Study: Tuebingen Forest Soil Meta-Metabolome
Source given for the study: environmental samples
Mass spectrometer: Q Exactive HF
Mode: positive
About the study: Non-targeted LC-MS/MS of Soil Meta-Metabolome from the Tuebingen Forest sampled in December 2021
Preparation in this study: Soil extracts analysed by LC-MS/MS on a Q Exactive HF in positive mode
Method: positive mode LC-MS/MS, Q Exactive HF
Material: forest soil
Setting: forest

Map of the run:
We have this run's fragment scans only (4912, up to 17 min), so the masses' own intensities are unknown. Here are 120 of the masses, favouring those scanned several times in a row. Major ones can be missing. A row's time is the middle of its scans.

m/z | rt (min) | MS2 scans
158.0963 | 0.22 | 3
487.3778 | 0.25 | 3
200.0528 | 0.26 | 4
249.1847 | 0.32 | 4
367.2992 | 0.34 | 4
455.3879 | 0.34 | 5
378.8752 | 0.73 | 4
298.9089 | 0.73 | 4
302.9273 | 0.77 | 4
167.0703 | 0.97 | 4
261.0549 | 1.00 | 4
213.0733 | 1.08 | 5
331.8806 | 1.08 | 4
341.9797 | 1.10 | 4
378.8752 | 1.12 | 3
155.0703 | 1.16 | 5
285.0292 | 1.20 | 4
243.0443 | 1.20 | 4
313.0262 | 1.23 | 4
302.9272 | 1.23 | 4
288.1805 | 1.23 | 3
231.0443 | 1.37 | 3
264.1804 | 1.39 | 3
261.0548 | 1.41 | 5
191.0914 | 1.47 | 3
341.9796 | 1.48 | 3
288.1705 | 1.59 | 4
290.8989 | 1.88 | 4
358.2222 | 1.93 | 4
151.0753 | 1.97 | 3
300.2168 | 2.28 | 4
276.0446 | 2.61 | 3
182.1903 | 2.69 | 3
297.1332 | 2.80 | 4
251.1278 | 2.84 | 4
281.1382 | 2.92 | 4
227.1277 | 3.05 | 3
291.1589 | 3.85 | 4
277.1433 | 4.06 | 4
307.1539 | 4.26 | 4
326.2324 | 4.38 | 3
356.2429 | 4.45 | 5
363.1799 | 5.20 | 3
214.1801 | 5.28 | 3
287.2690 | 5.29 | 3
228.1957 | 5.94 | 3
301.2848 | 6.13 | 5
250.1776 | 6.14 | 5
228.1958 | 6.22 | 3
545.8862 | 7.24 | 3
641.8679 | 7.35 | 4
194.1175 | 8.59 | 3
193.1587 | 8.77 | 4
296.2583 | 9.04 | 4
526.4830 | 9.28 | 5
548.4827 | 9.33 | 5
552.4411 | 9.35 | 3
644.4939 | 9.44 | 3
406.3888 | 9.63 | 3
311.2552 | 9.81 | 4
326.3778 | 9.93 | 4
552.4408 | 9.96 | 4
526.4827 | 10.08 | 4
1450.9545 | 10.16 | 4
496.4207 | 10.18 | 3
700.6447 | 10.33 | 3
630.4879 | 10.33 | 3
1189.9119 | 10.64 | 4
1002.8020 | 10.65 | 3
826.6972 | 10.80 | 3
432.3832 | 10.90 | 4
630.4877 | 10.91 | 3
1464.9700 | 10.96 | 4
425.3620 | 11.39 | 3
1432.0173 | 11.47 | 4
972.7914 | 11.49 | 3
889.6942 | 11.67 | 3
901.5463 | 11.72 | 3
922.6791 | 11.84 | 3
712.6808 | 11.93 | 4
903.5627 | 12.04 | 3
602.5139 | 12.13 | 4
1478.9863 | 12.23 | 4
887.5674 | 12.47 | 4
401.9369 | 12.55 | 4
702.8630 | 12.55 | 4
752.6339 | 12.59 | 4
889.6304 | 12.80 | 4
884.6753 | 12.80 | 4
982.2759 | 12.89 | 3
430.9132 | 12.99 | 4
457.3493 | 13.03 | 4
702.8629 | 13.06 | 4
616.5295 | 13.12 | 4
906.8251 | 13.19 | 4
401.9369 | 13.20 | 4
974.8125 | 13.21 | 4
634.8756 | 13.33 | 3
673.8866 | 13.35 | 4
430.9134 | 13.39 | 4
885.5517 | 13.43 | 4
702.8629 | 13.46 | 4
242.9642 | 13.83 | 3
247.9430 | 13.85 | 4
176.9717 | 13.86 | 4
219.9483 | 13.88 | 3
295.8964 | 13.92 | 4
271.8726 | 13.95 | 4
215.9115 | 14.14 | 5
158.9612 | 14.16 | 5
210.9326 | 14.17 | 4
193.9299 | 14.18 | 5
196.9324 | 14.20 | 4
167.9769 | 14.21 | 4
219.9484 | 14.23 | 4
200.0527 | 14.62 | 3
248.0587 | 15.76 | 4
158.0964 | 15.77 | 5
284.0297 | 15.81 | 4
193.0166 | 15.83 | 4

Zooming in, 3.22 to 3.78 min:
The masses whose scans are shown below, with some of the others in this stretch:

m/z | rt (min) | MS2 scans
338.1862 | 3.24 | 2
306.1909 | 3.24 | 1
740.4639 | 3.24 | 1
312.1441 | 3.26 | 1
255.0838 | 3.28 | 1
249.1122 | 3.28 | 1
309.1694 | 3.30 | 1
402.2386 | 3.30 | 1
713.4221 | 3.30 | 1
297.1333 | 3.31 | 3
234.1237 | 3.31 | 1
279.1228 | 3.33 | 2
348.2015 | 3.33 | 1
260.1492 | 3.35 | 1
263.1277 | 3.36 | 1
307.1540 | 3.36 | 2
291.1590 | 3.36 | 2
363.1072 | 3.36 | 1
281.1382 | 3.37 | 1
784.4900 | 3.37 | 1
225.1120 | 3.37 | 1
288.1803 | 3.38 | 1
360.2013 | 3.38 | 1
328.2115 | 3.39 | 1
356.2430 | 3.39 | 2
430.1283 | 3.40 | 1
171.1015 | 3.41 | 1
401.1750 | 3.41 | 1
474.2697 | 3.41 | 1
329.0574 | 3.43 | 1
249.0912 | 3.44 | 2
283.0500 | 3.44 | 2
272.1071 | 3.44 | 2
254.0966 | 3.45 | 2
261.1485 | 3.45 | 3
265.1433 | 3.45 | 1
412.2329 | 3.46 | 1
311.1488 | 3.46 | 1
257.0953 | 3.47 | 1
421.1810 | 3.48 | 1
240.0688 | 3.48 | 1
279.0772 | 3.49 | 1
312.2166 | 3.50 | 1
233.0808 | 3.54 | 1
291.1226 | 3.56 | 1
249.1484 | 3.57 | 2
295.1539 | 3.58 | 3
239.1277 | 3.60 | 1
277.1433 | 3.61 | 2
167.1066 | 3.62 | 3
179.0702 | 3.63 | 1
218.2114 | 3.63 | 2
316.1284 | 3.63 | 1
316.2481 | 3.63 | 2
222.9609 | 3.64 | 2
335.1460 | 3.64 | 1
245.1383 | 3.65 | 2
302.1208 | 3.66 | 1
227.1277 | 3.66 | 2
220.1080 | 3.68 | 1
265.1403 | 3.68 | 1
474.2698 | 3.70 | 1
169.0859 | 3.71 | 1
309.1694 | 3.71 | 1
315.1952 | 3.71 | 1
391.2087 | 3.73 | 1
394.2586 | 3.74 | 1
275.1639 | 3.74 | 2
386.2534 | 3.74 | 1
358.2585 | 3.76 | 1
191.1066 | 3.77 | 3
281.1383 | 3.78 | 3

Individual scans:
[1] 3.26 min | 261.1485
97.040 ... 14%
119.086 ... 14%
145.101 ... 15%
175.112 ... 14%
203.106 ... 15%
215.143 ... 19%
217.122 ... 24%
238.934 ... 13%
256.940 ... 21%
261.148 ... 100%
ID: Composition C16H21O3+; not identified further.
Assigned peaks: 119.086 = C9H11+; 145.101 = C11H13+; 175.112 = C12H15O+; 203.106 = C13H15O2+; 215.143 = C15H19O+; 217.122 = C14H17O2+; 261.148 = C16H21O3+ precursor

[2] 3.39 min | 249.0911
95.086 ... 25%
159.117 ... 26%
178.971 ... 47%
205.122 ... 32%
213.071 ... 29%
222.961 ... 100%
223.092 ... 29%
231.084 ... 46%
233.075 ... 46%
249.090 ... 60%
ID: Precursor loses 2 H2O to 213.071. Small ions: 95.086 C7H11+.

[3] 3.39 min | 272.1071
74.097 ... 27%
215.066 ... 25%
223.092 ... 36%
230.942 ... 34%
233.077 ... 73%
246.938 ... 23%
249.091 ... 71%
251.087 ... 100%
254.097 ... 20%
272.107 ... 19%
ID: Precursor loses H2O to 254.097. Small ions: 74.097 C4H12N+.

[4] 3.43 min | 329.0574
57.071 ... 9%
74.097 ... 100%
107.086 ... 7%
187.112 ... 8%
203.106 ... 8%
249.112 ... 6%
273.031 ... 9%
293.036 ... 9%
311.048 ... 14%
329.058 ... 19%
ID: Precursor loses H2O to 311.048. Small ions: 107.086 C8H11+, 74.097 C4H12N+.

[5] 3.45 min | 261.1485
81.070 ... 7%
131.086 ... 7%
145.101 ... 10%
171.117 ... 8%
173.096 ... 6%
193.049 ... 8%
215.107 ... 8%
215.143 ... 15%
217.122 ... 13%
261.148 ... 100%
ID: Composition C16H21O3+; not identified further.
Assigned peaks: 81.070 = C6H9+; 131.086 = C10H11+; 145.101 = C11H13+; 171.117 = C13H15+; 173.096 = C12H13O+; 215.107 = C14H15O2+; 215.143 = C15H19O+; 217.122 = C14H17O2+; 261.148 = C16H21O3+ precursor

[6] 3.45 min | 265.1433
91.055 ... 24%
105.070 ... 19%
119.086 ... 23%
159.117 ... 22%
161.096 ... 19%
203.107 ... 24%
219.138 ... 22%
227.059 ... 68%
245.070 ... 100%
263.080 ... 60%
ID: Ion C15H21O4+, likely [M+H]+ of C15H20O4; structure open.
Assigned peaks: 91.055 = C7H7+; 105.070 = C8H9+; 119.086 = C9H11+; 159.117 = C12H15+; 161.096 = C11H13O+; 203.107 = C13H15O2+; 219.138 = C14H19O2+

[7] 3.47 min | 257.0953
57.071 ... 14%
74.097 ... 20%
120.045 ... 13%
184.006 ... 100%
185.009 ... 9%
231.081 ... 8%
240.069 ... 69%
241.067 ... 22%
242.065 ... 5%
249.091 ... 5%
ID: Ion C11H17N2O3S+, likely [M+H]+ of C11H16N2O3S; structure open. Likely class: Benzene and substituted derivatives.
Assigned peaks: 57.071 = C4H9+; 74.097 = C4H12N+; 120.045 = C7H6NO+; 184.006 = C7H6NO3S+; 231.081 = C9H15N2O3S+; 240.069 = C11H14NO3S+

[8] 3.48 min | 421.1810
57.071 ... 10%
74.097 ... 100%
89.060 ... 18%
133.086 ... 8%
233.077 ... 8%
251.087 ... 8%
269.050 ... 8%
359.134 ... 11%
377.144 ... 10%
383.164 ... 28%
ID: Small ions: 89.060 C4H9O2+, 74.097 C4H12N+.

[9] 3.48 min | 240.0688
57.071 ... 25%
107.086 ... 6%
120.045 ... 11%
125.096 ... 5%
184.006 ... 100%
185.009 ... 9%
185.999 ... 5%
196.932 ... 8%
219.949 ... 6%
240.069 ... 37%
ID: Elutes with scan 7, and the two masses fit one molecule, C11H16N2O3S, as [M+H]+ there and [M+H-NH3]+ here. So this ion is probably C11H14NO3S+.
Assigned peaks: 57.071 = C4H9+; 107.086 = C8H11+; 120.045 = C7H6NO+; 125.096 = C8H13O+; 184.006 = C7H6NO3S+; 240.069 = C11H14NO3S+ precursor

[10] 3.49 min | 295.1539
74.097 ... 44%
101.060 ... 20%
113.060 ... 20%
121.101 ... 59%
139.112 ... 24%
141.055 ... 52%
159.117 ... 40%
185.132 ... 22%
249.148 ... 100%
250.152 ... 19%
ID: Ion C16H23O5+, likely [M+H]+ of C16H22O5; structure open.
Assigned peaks: 101.060 = C5H9O2+; 113.060 = C6H9O2+; 139.112 = C9H15O+; 141.055 = C7H9O3+; 159.117 = C12H15+; 185.132 = C14H17+; 249.148 = C15H21O3+
Candidates for C16H22O5 [M+H]+, with the chance of each: Oidiolactone e, CC1(C(=O)O)CCCC2(C)C3CC(=O)OCC3(O)C=CC12: 10%; other: 90%

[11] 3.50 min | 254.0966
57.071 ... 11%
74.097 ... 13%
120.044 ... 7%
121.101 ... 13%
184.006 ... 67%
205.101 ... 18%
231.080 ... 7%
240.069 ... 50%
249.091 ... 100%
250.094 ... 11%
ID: Small ions: 120.044 C7H6NO+, 74.097 C4H12N+.

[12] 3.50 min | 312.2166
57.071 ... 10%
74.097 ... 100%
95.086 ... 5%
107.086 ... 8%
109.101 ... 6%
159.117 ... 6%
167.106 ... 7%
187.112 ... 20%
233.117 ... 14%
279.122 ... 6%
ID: Composition C17H30NO4+; not identified further.
Assigned peaks: 57.071 = C4H9+; 95.086 = C7H11+; 107.086 = C8H11+; 109.101 = C8H13+; 159.117 = C12H15+; 167.106 = C10H15O2+

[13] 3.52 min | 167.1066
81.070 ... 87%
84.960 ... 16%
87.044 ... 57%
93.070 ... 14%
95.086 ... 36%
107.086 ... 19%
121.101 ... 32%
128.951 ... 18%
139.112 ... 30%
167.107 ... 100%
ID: Composition C10H15O2+; not identified further.
Assigned peaks: 81.070 = C6H9+; 87.044 = C4H7O2+; 93.070 = C7H9+; 95.086 = C7H11+; 107.086 = C8H11+; 139.112 = C9H15O+; 167.107 = C10H15O2+ precursor

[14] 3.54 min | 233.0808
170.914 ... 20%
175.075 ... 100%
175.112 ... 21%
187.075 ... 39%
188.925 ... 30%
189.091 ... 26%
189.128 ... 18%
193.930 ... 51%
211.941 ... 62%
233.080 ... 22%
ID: Composition C13H13O4+; not identified further.
Assigned peaks: 175.075 = C11H11O2+; 187.075 = C12H11O2+; 189.091 = C12H13O2+; 233.080 = C13H13O4+ precursor

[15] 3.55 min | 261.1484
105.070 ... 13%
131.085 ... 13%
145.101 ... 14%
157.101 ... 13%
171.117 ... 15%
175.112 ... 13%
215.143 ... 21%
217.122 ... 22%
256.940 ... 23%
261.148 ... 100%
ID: Composition C16H21O3+; not identified further.
Assigned peaks: 105.070 = C8H9+; 131.085 = C10H11+; 145.101 = C11H13+; 157.101 = C12H13+; 171.117 = C13H15+; 175.112 = C12H15O+; 215.143 = C15H19O+; 217.122 = C14H17O2+; 261.148 = C16H21O3+ precursor

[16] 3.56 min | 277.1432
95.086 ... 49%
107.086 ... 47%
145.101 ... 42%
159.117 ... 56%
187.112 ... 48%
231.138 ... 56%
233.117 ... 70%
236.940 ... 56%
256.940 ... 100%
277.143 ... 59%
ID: Composition C16H21O4+; not identified further.
Assigned peaks: 95.086 = C7H11+; 107.086 = C8H11+; 145.101 = C11H13+; 159.117 = C12H15+; 187.112 = C13H15O+; 231.138 = C15H19O2+; 277.143 = C16H21O4+ precursor

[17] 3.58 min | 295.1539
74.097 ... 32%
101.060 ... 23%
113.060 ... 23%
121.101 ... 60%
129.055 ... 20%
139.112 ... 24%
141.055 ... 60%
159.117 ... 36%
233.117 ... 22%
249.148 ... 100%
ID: Ion C16H23O5+, likely [M+H]+ of C16H22O5; structure open.
Assigned peaks: 101.060 = C5H9O2+; 113.060 = C6H9O2+; 129.055 = C6H9O3+; 139.112 = C9H15O+; 141.055 = C7H9O3+; 159.117 = C12H15+; 233.117 = C14H17O3+; 249.148 = C15H21O3+
Candidates for C16H22O5 [M+H]+, with the chance of each: Oidiolactone e, CC1(C(=O)O)CCCC2(C)C3CC(=O)OCC3(O)C=CC12: 10%; other: 90%

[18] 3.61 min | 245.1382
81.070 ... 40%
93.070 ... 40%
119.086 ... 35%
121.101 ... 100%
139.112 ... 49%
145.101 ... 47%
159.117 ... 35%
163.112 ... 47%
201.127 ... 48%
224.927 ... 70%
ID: Tentative composition C12H21O5+.
Assigned peaks: 81.070 = C6H9+; 93.070 = C7H9+; 119.086 = C9H11+; 139.112 = C9H15O+; 145.101 = C11H13+; 163.112 = C11H15O+

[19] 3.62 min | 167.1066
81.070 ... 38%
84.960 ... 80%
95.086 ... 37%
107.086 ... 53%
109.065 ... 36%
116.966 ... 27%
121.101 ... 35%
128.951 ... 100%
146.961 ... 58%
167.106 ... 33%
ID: Ion C10H15O2+, likely [M+H]+ of C10H14O2; structure open.

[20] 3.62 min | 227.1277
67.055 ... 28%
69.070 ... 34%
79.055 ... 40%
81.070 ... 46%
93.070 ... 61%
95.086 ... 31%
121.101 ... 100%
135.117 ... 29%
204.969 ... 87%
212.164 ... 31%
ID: Ion C12H19O4+, likely [M+H]+ of C12H18O4; structure open.
Assigned peaks: 67.055 = C5H7+; 69.070 = C5H9+; 79.055 = C6H7+; 81.070 = C6H9+; 93.070 = C7H9+; 95.086 = C7H11+; 135.117 = C10H15+

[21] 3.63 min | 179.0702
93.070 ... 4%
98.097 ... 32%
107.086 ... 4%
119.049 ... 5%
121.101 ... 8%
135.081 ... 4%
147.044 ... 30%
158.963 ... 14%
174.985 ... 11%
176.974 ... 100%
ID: Ion C10H11O3+, likely [M+H]+ of C10H10O3; structure open. Some main peaks are unassigned, so the spectrum may be mixed.

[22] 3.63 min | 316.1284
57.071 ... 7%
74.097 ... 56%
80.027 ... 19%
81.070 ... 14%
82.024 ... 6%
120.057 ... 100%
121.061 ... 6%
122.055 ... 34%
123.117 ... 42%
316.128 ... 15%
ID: Small ions: 123.117 C9H15+, 81.070 C6H9+, 74.097 C4H12N+. Ranked ion formulas (unconfirmed): C16H18N3O4+ 0.09.

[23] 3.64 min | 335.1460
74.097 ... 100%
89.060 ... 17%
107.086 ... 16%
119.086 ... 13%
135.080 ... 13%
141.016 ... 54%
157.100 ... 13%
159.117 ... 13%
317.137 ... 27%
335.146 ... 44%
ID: Composition C16H24NaO6+; not identified further. This ion alone may not settle the call.
Assigned peaks: 89.060 = C4H9O2+; 107.086 = C8H11+; 119.086 = C9H11+; 135.080 = C9H11O+; 141.016 = C4H6NaO4+; 159.117 = C12H15+; 317.137 = C16H22NaO5+; 335.146 = C16H24NaO6+ precursor

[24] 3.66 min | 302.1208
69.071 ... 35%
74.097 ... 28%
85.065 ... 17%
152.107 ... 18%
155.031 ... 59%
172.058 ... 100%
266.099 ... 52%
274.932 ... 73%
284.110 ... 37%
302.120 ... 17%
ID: Precursor loses H2O to 284.110, 2 H2O to 266.099. Small ions: 152.107 C9H14NO+, 85.065 C5H9O+, 74.097 C4H12N+.

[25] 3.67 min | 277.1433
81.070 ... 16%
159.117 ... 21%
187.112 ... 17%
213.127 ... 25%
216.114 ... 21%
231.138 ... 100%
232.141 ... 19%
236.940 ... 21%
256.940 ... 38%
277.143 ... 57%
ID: Composition C16H21O4+; not identified further.
Assigned peaks: 81.070 = C6H9+; 159.117 = C12H15+; 187.112 = C13H15O+; 213.127 = C15H17O+; 216.114 = C14H16O2+•; 231.138 = C15H19O2+; 277.143 = C16H21O4+ precursor

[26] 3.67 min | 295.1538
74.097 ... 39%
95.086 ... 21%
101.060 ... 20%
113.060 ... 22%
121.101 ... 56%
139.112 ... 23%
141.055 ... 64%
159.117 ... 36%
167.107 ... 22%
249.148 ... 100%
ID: Ion C16H23O5+, likely [M+H]+ of C16H22O5; structure open.
Assigned peaks: 95.086 = C7H11+; 101.060 = C5H9O2+; 113.060 = C6H9O2+; 139.112 = C9H15O+; 141.055 = C7H9O3+; 159.117 = C12H15+; 167.107 = C10H15O2+; 249.148 = C15H21O3+
Candidates for C16H22O5 [M+H]+, with the chance of each: Oidiolactone e, CC1(C(=O)O)CCCC2(C)C3CC(=O)OCC3(O)C=CC12: 10%; other: 90%

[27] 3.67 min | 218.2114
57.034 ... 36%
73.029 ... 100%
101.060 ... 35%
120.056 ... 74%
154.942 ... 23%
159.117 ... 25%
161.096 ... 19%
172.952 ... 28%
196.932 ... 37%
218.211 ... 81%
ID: Tentative composition C12H28NO2+. Some main peaks are unassigned, so the spectrum may be mixed.

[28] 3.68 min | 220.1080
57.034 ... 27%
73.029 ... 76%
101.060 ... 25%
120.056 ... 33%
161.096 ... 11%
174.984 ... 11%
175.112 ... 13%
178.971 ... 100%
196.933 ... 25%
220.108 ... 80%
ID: Small ions: 120.056 C6H6N3+, 73.029 C3H5O2+.

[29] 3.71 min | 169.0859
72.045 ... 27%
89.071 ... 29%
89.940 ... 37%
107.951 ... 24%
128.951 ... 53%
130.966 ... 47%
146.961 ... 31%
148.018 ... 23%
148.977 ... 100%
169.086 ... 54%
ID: Ion C9H13O3+, likely [M+H]+ of C9H12O3; structure open. Some main peaks are unassigned, so the spectrum may be mixed.

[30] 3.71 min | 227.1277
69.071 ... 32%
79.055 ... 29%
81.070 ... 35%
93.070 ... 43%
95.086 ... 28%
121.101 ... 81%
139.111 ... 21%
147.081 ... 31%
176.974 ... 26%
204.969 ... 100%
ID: Ion C12H19O4+, likely [M+H]+ of C12H18O4; structure open.
Assigned peaks: 69.071 = C5H9+; 79.055 = C6H7+; 81.070 = C6H9+; 93.070 = C7H9+; 95.086 = C7H11+; 139.111 = C9H15O+; 147.081 = C10H11O+

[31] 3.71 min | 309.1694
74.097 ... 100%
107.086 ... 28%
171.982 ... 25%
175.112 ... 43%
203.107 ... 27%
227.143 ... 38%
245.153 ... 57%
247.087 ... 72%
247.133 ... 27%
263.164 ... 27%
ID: Composition C17H25O5+; not identified further.
Assigned peaks: 107.086 = C8H11+; 175.112 = C12H15O+; 203.107 = C13H15O2+; 227.143 = C16H19O+; 247.133 = C15H19O3+; 263.164 = C16H23O3+

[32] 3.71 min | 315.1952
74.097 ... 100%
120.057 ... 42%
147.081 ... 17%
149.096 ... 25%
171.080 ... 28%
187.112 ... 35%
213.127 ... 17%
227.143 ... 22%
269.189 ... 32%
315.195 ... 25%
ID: Composition C20H27O3+; not identified further.
Assigned peaks: 120.057 = C8H8O+•; 147.081 = C10H11O+; 149.096 = C10H13O+; 171.080 = C12H11O+; 187.112 = C13H15O+; 213.127 = C15H17O+; 227.143 = C16H19O+; 315.195 = C20H27O3+ precursor

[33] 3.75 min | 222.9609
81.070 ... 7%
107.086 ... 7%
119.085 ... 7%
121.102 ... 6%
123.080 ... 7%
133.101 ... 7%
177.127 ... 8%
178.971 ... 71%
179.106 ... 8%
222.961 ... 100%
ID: Precursor loses CO2 to 178.971.

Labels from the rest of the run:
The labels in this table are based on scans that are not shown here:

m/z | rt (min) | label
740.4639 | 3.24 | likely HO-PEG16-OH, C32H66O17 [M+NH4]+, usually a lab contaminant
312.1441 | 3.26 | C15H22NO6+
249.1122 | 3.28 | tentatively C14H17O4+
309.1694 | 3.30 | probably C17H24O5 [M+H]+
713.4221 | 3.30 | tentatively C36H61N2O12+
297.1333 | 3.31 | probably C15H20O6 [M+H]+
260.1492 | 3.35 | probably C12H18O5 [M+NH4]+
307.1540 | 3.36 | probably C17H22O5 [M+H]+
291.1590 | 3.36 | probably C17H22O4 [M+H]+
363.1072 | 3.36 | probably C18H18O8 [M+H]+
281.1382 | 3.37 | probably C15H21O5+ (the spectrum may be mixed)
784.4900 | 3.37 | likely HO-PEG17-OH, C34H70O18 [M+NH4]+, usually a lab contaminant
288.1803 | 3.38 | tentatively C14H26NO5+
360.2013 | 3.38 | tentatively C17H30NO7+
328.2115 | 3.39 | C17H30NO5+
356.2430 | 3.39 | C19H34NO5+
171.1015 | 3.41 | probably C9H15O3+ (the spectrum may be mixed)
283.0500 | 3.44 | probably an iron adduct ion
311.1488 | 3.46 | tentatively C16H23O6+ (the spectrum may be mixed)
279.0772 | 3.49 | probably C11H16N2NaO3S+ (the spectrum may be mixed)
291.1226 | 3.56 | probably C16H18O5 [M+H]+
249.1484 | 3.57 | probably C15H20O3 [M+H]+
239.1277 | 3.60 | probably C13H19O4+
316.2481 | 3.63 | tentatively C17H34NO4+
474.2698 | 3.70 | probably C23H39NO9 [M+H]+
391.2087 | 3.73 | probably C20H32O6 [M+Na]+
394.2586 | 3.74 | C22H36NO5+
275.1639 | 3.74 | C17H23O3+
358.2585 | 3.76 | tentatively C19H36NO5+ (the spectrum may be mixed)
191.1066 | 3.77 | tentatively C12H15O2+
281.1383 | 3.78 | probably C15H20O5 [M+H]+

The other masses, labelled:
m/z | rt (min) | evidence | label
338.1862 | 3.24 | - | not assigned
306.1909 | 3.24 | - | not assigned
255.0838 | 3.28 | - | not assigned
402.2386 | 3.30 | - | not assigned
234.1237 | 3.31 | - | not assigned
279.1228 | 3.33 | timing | probably [M+H-H2O]+ of the molecule that gives 297.1333 (C15H20O6)
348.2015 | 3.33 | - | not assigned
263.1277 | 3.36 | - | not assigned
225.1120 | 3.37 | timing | probably [M+H-H2O]+ of the molecule that gives 260.1492 (C12H18O5)
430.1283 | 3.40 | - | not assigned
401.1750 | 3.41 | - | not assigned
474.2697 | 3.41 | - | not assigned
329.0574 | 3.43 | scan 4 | not assigned
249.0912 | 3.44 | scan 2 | not assigned
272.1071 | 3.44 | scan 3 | not assigned
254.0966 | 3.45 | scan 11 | not assigned
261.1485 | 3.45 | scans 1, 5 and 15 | C16H21O3+
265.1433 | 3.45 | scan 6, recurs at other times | probably C15H20O4 [M+H]+ (perhaps background, or a peak's tail)
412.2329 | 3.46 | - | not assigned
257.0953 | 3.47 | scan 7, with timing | probably [M+NH4]+ of the molecule that gives 240.0688 (C11H13NO3S)
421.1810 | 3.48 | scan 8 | not assigned
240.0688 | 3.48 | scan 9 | probably C11H13NO3S [M+H]+
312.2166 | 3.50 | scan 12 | C17H30NO4+
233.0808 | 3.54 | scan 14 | C13H13O4+
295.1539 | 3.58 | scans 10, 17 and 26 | probably C16H22O5 [M+H]+
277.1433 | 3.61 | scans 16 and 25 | C16H21O4+
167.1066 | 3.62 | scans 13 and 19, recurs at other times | probably C10H14O2 [M+H]+ (perhaps background, or a peak's tail)
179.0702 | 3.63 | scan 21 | probably C10H10O3 [M+H]+ (the spectrum may be mixed)
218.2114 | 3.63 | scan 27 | tentatively C12H28NO2+ (the spectrum may be mixed)
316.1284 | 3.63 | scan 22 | not assigned
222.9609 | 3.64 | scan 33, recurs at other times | not assigned (perhaps background, or a peak's tail)
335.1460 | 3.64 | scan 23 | probably C16H24NaO6+
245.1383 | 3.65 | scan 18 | tentatively C12H21O5+
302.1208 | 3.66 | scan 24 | not assigned
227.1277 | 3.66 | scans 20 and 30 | probably C12H18O4 [M+H]+
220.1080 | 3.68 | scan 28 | not assigned
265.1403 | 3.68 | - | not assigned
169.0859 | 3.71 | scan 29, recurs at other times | probably C9H12O3 [M+H]+ (the spectrum may be mixed) (perhaps background, or a peak's tail)
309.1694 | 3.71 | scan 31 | C17H25O5+
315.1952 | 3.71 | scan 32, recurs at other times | C20H27O3+ (perhaps background, or a peak's tail)
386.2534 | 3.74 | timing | probably [M+NH4]+ of the molecule that gives 391.2087 (C20H32O6)

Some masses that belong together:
- At 3.31 min, 2 masses probably come from one molecule, C15H20O6: 297.1333 [M+H]+ and 279.1228 [M+H-H2O]+.
- At 3.35 min, 2 masses probably come from one molecule, C12H18O5: 260.1492 [M+NH4]+ and 225.1120 [M+H-H2O]+.
- At 3.48 min, 2 masses probably come from one molecule, C11H13NO3S: 240.0688 [M+H]+ and 257.0953 [M+NH4]+.
- At 3.73 min, 2 masses probably come from one molecule, C20H32O6: 391.2087 [M+Na]+ and 386.2534 [M+NH4]+.